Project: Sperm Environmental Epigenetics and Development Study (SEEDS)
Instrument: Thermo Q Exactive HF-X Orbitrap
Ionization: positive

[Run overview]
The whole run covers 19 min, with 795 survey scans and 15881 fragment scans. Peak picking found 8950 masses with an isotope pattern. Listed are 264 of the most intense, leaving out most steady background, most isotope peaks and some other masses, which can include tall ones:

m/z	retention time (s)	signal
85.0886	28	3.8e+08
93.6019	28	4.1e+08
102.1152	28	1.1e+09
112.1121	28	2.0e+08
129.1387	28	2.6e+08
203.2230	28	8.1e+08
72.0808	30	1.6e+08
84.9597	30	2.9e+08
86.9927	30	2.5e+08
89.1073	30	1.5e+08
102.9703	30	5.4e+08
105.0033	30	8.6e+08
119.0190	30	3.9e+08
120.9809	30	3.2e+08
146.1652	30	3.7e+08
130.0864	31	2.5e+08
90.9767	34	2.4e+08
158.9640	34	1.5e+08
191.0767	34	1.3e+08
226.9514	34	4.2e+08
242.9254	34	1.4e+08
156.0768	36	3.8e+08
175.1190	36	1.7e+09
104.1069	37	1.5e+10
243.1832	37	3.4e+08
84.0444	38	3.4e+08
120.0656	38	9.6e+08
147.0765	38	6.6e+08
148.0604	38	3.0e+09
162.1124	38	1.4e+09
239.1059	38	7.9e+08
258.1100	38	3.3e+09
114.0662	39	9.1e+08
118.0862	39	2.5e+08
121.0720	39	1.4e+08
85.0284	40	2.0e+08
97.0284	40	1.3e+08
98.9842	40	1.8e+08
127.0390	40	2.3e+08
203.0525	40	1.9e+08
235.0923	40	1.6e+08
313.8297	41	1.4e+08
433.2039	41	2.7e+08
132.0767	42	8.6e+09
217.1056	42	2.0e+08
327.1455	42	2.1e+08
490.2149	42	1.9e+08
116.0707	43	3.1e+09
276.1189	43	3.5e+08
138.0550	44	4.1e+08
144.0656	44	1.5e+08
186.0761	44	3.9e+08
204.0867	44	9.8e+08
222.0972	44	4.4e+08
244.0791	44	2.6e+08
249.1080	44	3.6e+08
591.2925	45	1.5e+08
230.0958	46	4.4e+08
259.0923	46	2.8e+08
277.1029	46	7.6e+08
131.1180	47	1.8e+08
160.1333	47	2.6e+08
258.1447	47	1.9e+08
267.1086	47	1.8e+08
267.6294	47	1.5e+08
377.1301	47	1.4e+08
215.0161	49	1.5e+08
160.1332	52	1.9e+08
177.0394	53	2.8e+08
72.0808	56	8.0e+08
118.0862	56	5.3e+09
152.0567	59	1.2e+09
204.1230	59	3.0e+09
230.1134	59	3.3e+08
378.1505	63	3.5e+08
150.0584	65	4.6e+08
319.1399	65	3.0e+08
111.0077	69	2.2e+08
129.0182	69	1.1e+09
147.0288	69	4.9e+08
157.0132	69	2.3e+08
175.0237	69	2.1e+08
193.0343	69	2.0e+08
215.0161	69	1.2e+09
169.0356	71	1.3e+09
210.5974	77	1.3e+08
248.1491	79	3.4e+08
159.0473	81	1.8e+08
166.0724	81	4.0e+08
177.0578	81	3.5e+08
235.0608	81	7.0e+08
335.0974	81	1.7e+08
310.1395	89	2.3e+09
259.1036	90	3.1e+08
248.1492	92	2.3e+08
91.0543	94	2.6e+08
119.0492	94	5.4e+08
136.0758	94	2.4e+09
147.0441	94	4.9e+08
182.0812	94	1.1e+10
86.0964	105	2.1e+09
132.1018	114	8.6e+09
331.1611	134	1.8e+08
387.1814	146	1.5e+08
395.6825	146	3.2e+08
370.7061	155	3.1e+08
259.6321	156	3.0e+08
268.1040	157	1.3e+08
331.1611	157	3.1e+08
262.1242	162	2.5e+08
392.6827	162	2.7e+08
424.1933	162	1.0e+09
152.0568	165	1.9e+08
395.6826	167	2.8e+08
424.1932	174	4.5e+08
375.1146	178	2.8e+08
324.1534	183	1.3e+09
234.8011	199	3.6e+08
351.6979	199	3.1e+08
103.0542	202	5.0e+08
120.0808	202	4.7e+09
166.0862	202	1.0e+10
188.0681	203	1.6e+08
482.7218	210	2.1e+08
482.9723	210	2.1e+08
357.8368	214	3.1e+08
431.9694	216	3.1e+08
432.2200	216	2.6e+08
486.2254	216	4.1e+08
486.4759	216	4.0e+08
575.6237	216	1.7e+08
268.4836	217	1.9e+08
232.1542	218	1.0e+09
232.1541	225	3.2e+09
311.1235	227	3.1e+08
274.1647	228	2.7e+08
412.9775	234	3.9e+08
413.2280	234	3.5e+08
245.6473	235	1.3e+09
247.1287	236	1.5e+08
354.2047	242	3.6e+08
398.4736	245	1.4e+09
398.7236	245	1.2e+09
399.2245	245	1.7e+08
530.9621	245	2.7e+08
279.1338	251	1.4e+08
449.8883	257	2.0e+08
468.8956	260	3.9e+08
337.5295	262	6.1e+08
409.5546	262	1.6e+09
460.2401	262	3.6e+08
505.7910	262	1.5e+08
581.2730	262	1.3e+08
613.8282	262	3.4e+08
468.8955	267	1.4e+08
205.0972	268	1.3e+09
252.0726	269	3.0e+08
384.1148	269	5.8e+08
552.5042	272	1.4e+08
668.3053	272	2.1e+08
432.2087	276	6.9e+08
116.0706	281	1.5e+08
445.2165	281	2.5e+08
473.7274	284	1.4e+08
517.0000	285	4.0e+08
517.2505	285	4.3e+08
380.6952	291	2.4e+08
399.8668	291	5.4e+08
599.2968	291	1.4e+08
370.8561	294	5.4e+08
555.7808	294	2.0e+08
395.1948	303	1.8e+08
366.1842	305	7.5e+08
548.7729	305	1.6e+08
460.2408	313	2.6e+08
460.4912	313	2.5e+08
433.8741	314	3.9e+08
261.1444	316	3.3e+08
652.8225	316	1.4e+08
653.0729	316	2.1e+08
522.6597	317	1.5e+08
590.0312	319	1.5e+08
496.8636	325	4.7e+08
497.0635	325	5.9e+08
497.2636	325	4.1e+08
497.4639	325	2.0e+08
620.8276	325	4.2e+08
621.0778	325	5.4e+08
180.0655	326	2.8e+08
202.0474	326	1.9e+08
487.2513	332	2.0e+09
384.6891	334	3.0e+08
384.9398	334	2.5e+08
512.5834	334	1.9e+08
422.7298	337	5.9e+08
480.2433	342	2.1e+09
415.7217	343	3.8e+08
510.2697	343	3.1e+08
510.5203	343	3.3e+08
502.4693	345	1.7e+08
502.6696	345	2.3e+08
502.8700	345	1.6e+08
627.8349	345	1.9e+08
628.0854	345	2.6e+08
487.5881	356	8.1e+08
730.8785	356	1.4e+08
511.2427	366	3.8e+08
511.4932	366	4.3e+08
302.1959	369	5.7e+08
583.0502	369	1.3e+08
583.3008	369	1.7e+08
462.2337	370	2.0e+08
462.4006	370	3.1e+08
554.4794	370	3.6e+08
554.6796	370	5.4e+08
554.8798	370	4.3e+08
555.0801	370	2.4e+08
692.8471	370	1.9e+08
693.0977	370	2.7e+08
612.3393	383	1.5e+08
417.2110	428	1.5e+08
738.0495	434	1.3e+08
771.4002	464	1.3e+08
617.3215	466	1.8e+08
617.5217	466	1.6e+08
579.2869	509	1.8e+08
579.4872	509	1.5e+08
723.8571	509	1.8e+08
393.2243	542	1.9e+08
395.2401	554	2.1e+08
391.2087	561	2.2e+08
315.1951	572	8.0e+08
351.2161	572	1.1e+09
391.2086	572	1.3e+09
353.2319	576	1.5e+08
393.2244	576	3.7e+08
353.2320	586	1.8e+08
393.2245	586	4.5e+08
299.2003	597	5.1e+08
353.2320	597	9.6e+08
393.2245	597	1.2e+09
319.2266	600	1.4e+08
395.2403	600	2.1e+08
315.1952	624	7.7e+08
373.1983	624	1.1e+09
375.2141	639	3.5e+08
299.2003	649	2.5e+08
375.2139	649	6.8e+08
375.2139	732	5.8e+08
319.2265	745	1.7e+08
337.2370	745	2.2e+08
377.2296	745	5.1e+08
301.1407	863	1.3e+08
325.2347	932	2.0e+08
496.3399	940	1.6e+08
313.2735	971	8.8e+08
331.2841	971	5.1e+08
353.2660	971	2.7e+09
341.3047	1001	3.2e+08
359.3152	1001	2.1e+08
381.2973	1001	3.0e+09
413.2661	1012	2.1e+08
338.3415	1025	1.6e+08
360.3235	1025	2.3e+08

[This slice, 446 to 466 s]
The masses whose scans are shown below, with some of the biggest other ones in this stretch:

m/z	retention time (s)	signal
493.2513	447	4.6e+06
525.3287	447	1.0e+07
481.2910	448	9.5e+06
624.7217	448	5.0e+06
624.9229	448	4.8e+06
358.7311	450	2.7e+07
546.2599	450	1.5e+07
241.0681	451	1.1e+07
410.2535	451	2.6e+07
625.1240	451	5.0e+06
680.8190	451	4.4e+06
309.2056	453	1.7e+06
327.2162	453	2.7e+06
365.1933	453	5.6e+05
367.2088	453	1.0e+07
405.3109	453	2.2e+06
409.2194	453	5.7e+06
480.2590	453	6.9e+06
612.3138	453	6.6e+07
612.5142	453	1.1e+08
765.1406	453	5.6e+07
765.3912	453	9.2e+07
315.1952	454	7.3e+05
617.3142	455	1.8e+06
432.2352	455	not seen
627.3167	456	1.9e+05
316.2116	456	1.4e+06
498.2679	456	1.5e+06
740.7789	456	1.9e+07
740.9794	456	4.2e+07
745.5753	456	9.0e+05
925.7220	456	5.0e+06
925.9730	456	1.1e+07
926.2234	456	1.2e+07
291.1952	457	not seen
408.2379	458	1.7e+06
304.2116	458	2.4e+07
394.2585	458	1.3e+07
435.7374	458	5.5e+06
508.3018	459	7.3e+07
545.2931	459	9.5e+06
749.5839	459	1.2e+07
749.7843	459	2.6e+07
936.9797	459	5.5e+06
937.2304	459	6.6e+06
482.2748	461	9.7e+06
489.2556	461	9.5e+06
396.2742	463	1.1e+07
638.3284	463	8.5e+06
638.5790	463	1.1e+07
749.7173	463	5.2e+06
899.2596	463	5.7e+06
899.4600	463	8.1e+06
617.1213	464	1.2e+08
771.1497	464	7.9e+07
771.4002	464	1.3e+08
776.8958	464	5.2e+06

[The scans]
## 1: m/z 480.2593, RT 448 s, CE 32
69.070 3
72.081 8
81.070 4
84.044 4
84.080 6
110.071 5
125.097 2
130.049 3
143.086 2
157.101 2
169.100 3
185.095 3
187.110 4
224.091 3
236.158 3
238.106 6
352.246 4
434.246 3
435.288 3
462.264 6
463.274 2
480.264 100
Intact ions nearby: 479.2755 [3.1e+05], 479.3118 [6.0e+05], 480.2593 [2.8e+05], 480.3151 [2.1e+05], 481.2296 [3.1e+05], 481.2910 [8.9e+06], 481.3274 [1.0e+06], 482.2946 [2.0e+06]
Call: By mass alone: 157.101 C12H13+, 130.049 C5H8NO3+, 84.080 C5H10N+, 84.044 C4H6NO+, 81.070 C6H9+, 72.081 C4H10N+, 69.070 C5H9+.

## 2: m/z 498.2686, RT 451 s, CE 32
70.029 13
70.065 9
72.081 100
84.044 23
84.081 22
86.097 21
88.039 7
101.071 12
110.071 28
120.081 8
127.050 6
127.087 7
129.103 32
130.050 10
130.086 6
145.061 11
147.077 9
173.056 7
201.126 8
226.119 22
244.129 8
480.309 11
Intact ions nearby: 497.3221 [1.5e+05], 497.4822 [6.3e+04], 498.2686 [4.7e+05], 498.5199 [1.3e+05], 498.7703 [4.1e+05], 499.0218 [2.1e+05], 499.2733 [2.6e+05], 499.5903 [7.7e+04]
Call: By mass alone: 173.056 C6H9N2O4+, 145.061 C5H9N2O3+, 130.050 C5H8NO3+, 129.103 C6H13N2O+, 127.050 C5H7N2O2+, 120.081 C8H10N+, 110.071 C5H8N3+, 101.071 C4H9N2O+, 88.039 C3H6NO2+, 86.097 C5H12N+, 84.081 C5H10N+, 84.044 C4H6NO+, 72.081 C4H10N+, 70.065 C4H8N+, 70.029 C3H4NO+. The spectrum may be mixed.

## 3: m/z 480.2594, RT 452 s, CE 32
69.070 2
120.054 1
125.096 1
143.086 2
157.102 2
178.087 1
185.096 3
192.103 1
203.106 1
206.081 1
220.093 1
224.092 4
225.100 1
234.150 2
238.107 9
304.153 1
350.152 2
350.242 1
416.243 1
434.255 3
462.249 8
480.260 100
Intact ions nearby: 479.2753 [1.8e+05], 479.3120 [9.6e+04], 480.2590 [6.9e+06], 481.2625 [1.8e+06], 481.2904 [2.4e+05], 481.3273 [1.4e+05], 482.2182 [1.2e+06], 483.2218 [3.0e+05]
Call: Composition C25H38NO8+; not identified further.
Annotated peaks:
  480.260 C25H38NO8+ precursor
  462.249 C25H36NO7+ (loss of H2O)
  434.255 C24H36NO6+ (loss of CH2O2)
  416.243 C24H34NO5+ (loss of CH2O2 + H2O)
  350.152 C22H22O4+•
  238.107 C12H16NO4+
  225.100 C11H15NO4+•
  224.092 C11H14NO4+
  206.081 C11H12NO3+
  203.106 C13H15O2+
  192.103 C11H14NO2+
  185.096 C13H13O+
  178.087 C10H12NO2+
  157.102 C12H13+
  143.086 C11H11+
  125.096 C8H13O+
  69.070 C5H9+

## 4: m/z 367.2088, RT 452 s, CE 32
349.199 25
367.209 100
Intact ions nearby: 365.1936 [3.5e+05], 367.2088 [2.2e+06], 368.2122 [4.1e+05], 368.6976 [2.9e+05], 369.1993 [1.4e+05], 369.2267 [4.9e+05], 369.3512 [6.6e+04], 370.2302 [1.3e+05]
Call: Likely formula C18H32O6 ([M+Na]+, ion C18H32NaO6+).
Annotated peaks:
  367.209 C18H32NaO6+ precursor
  349.199 C18H30NaO5+ (loss of H2O)

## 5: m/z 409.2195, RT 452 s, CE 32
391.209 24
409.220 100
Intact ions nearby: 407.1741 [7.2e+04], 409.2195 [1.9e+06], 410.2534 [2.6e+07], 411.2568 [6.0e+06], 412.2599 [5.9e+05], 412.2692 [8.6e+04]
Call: Likely formula C20H34O7 ([M+Na]+, ion C20H34NaO7+).
Annotated peaks:
  409.220 C20H34NaO7+ precursor
  391.209 C20H32NaO6+ (loss of H2O)
Structure candidates for C20H34O7 [M+Na]+, most likely first:
  Rhodojaponin VI, CC1(O)CC23CC(O)C4(O)C(C(O)C(O)C4(C)C)C(C)(O)C2CCC1C3O 12%
  CC(O)CCCC(O)C=CC1C(O)CC(O)C1CC(=O)CCCCC(=O)O 11%
  Kalmitoxin I, CC1(O)CC23C(O)C1CCC2C(C)(O)C1CC(O)C(C)(C)C1(O)C(O)C3O 5%
  something else 72%

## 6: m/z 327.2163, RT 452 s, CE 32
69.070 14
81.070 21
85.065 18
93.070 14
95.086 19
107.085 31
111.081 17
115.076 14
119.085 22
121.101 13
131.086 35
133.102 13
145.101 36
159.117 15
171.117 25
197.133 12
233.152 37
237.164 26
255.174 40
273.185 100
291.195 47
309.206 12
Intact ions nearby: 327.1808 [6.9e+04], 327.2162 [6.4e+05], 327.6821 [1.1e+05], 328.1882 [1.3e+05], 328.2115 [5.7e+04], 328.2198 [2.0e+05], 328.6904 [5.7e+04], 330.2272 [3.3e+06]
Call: Likely formula C18H30O5 ([M+H]+, ion C18H31O5+).
Annotated peaks:
  309.206 C18H29O4+ (loss of H2O)
  291.195 C18H27O3+ (loss of 2 H2O)
  273.185 C18H25O2+ (loss of 3 H2O)
  255.174 C18H23O+
  237.164 C18H21+
  197.133 C15H17+
  171.117 C13H15+
  159.117 C12H15+
  145.101 C11H13+
  133.102 C10H13+
  131.086 C10H11+
  121.101 C9H13+
  119.085 C9H11+
  115.076 C6H11O2+
  111.081 C7H11O+
  107.085 C8H11+
  95.086 C7H11+
  93.070 C7H9+
  85.065 C5H9O+
  81.070 C6H9+
  69.070 C5H9+

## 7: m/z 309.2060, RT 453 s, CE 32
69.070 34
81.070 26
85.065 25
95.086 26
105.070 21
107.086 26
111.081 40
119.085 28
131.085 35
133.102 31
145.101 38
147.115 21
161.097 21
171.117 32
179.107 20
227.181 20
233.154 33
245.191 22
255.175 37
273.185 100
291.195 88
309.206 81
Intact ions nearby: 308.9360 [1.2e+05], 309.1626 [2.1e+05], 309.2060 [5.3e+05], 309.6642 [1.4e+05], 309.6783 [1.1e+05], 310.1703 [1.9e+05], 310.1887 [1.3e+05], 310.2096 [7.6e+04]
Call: Comes out with scan 6, and the two masses fit one molecule, C18H30O5, as [M+H]+ there and [M+H-H2O]+ here. That would make the ion C18H29O4+.
Annotated peaks:
  309.206 C18H29O4+ precursor
  291.195 C18H27O3+ (loss of H2O)
  273.185 C18H25O2+ (loss of 2 H2O)
  255.175 C18H23O+ (loss of 3 H2O)
  245.191 C17H25O+ (loss of CH2O2 + H2O)
  233.154 C15H21O2+ (loss of C3H8O2)
  179.107 C11H15O2+
  161.097 C11H13O+
  145.101 C11H13+
  133.102 C10H13+
  131.085 C10H11+
  119.085 C9H11+
  111.081 C7H11O+
  107.086 C8H11+
  105.070 C8H9+
  95.086 C7H11+
  85.065 C5H9O+
  81.070 C6H9+
  69.070 C5H9+

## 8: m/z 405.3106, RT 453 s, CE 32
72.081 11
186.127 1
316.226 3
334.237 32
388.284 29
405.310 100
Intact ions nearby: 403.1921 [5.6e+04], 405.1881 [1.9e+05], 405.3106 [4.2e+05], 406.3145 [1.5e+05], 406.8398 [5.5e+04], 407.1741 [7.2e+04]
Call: Composition C24H41N2O3+; not identified further.
Annotated peaks:
  405.310 C24H41N2O3+ precursor
  388.284 C24H38NO3+ (loss of NH3)
  334.237 C20H32NO3+ (loss of C4H9N)
  72.081 C4H10N+

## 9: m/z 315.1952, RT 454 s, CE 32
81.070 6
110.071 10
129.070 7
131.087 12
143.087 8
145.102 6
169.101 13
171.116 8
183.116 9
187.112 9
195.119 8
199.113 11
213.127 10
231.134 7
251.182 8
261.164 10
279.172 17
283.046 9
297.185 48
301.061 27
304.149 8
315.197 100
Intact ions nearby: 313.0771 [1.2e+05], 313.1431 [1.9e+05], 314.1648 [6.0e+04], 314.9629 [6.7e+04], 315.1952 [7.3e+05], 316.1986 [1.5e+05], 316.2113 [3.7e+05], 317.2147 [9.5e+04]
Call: Composition C20H27O3+; not identified further.
Annotated peaks:
  315.197 C20H27O3+ precursor
  297.185 C20H25O2+ (loss of H2O)
  261.164 C20H21+ (loss of 3 H2O)
  213.127 C15H17O+
  199.113 C14H15O+
  187.112 C13H15O+
  183.116 C14H15+
  171.116 C13H15+
  169.101 C13H13+
  145.102 C11H13+
  129.070 C10H9+
  81.070 C6H9+

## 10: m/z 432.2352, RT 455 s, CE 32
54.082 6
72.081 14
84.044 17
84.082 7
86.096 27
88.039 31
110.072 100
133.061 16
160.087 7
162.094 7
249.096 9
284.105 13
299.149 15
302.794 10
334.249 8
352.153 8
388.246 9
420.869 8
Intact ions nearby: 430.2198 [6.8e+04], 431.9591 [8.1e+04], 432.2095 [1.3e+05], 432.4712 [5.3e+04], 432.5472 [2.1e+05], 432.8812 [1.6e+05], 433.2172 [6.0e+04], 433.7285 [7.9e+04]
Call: Tentative composition C22H35NNaO6+. Another ion of the same compound would help confirm this.

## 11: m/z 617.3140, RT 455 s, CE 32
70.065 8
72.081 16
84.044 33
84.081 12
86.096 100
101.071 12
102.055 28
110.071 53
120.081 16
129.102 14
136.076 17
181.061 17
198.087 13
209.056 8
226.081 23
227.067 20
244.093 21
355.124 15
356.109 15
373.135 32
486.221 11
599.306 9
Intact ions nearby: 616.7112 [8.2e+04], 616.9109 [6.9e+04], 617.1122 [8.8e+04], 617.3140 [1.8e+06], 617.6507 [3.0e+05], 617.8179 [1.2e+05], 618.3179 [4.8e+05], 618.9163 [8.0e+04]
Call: Likely formula C26H44N6O11 ([M+H]+, ion C26H45N6O11+).
Annotated peaks:
  599.306 C26H43N6O10+ (loss of H2O)
  373.135 C14H21N4O8+
  356.109 C14H18N3O8+
  244.093 C9H14N3O5+
  227.067 C9H11N2O5+
  209.056 C9H9N2O4+
  198.087 C8H12N3O3+
  181.061 C8H9N2O3+
  136.076 C8H10NO+
  129.102 C6H13N2O+
  120.081 C8H10N+
  110.071 C5H8N3+
  102.055 C4H8NO2+
  101.071 C4H9N2O+
  86.096 C5H12N+
  84.081 C5H10N+
  84.044 C4H6NO+
  72.081 C4H10N+
  70.065 C4H8N+

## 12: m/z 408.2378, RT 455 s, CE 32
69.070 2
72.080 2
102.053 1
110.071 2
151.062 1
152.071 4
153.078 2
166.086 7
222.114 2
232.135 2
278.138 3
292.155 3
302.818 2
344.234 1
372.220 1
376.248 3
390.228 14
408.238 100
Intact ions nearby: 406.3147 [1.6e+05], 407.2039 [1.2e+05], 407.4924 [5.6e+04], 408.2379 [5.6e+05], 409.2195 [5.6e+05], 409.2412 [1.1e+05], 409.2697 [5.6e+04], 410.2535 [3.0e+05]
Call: Tentative composition C22H34NO6+.
Annotated peaks:
  408.238 C22H34NO6+ precursor
  390.228 C22H32NO5+ (loss of H2O)
  292.155 C16H22NO4+
  278.138 C15H20NO4+
  166.086 C9H12NO2+
  153.078 C8H11NO2+•
  152.071 C8H10NO2+
  72.080 C4H10N+
  69.070 C5H9+

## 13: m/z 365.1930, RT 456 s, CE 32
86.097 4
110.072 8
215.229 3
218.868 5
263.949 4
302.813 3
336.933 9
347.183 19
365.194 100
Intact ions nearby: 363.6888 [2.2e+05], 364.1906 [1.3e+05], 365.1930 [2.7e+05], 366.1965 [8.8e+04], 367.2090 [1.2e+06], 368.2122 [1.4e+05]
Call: Neutral losses: H2O to 347.183. By mass alone: 110.072 C5H8N3+.

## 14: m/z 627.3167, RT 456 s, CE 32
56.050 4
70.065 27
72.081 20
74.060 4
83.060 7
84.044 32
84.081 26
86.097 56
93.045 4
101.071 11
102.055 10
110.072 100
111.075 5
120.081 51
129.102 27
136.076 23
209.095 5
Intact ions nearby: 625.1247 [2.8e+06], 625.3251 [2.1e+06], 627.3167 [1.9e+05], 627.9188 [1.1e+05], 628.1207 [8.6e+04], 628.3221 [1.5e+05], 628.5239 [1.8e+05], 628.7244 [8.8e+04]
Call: By mass alone: 136.076 C8H10NO+, 129.102 C6H13N2O+, 120.081 C8H10N+, 110.072 C5H8N3+, 102.055 C4H8NO2+, 101.071 C4H9N2O+, 86.097 C5H12N+, 84.081 C5H10N+, 84.044 C4H6NO+, 83.060 C4H7N2+, 72.081 C4H10N+, 70.065 C4H8N+. The spectrum may be mixed.

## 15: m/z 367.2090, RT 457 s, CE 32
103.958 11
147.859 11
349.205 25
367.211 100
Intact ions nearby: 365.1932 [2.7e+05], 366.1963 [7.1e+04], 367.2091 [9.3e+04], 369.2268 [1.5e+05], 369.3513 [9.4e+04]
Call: Composition C18H32NaO6+; not identified further. A better scan would help confirm this.

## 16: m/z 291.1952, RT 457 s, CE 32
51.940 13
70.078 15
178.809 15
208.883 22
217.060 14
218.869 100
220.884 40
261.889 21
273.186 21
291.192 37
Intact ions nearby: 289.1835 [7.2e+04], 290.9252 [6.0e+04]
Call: Composition C18H27O3+; not identified further. A better scan would help confirm this. Some main peaks are unassigned, so the spectrum may be mixed.

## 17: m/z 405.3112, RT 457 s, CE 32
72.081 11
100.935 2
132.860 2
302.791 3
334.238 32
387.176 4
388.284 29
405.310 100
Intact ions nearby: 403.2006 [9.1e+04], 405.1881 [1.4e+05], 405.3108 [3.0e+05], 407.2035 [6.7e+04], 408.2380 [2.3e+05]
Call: Composition C24H41N2O3+; not identified further.
Annotated peaks:
  405.310 C24H41N2O3+ precursor
  388.284 C24H38NO3+ (loss of NH3)
  334.238 C20H32NO3+ (loss of C4H9N)
  72.081 C4H10N+

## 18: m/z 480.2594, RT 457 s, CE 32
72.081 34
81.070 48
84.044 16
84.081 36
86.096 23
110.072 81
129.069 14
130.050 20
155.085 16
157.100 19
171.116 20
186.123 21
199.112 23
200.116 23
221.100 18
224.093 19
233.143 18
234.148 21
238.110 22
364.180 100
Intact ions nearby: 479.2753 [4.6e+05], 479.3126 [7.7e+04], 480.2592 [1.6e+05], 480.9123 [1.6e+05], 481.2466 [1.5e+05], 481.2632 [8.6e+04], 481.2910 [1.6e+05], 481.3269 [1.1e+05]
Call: Composition C25H38NO8+; not identified further. A better scan would help confirm this. The spectrum may be mixed.
Annotated peaks:
  234.148 C14H20NO2+
  199.112 C14H15O+
  171.116 C13H15+
  155.085 C12H11+
  130.050 C5H8NO3+
  129.069 C10H9+
  86.096 C5H12N+
  84.081 C5H10N+
  84.044 C4H6NO+
  81.070 C6H9+
  72.081 C4H10N+

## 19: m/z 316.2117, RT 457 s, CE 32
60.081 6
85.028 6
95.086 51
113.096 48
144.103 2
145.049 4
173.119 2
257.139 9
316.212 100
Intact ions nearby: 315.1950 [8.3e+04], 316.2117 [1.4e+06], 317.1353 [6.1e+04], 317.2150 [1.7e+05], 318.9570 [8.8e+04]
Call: Likely formula C16H29NO5 ([M+H]+, ion C16H30NO5+).
Annotated peaks:
  316.212 C16H30NO5+ precursor
  257.139 C13H21O5+ (loss of C3H9N)
  145.049 C6H9O4+
  144.103 C7H14NO2+
  113.096 C7H13O+
  95.086 C7H11+
  85.028 C4H5O2+
  60.081 C3H10N+

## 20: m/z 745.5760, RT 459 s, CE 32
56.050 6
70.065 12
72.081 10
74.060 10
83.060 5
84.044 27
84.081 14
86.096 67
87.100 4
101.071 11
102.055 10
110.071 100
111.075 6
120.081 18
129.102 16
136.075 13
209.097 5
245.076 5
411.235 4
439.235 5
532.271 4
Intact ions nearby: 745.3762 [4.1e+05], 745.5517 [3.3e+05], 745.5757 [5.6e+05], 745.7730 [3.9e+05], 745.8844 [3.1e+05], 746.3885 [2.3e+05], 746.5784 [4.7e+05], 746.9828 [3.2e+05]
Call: By mass alone: 136.075 C8H10NO+, 129.102 C6H13N2O+, 120.081 C8H10N+, 110.071 C5H8N3+, 102.055 C4H8NO2+, 101.071 C4H9N2O+, 86.096 C5H12N+, 84.081 C5H10N+, 84.044 C4H6NO+, 83.060 C4H7N2+, 74.060 C3H8NO+, 72.081 C4H10N+, 70.065 C4H8N+, 56.050 C3H6N+. The spectrum may be mixed.

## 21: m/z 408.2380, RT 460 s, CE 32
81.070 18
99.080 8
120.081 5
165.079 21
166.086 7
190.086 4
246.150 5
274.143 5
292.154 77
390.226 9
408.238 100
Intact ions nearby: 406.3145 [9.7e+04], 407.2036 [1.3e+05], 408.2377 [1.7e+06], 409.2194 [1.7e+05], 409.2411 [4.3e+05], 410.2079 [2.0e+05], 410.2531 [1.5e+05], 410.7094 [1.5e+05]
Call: Composition C22H34NO6+; not identified further.
Annotated peaks:
  408.238 C22H34NO6+ precursor
  390.226 C22H32NO5+ (loss of H2O)
  292.154 C16H22NO4+
  274.143 C16H20NO3+
  246.150 C15H20NO2+
  190.086 C11H12NO2+
  166.086 C9H12NO2+
  165.079 C9H11NO2+•
  120.081 C8H10N+
  99.080 C6H11O+
  81.070 C6H9+

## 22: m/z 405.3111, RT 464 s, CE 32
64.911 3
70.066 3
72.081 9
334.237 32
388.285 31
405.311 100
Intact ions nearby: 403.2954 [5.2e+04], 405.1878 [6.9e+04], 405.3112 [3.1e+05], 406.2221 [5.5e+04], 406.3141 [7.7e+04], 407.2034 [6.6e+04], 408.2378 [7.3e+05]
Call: Composition C24H41N2O3+; not identified further.
Annotated peaks:
  405.311 C24H41N2O3+ precursor
  388.285 C24H38NO3+ (loss of NH3)
  334.237 C20H32NO3+ (loss of C4H9N)
  72.081 C4H10N+
  70.066 C4H8N+

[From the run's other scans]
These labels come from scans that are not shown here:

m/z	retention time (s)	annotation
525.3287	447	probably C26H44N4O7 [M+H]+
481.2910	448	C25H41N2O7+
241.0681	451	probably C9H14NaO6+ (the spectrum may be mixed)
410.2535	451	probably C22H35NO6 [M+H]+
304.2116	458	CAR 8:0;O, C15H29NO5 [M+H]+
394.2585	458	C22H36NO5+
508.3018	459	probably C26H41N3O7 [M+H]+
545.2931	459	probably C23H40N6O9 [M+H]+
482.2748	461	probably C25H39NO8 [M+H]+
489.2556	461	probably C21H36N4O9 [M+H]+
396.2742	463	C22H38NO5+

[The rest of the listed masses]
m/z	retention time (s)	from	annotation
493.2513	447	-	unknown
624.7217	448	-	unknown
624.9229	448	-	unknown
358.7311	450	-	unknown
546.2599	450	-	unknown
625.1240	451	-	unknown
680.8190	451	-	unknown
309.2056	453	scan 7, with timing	probably [M+H-H2O]+ of the molecule that gives 327.2162 (C18H30O5)
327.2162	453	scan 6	probably C18H30O5 [M+H]+
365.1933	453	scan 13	unknown
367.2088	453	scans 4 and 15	probably C18H32O6 [M+Na]+
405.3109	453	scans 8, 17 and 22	C24H41N2O3+
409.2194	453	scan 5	probably C20H34O7 [M+Na]+
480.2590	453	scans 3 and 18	C25H38NO8+
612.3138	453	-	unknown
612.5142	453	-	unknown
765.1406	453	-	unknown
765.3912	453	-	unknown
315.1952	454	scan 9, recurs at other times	C20H27O3+ (perhaps background, or a peak's tail)
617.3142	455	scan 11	probably C26H44N6O11 [M+H]+
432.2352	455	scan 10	tentatively C22H35NNaO6+ (not in the survey scan, so doubtful)
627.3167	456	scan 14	unknown
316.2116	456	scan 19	probably C16H29NO5 [M+H]+
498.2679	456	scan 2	unknown
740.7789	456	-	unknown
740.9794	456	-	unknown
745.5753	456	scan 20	unknown
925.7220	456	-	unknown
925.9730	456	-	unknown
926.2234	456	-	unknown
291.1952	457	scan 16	probably C18H27O3+ (the spectrum may be mixed) (not in the survey scan, so doubtful)
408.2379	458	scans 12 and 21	tentatively C22H34NO6+
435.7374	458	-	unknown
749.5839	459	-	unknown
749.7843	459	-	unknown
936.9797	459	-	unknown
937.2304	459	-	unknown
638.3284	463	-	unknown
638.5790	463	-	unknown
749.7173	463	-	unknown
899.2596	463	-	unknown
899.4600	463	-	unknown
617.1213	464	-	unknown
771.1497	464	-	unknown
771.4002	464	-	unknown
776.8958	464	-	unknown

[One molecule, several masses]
- At 453 s, 2 masses probably come from one molecule, C18H30O5: 327.2162 [M+H]+ and 309.2056 [M+H-H2O]+.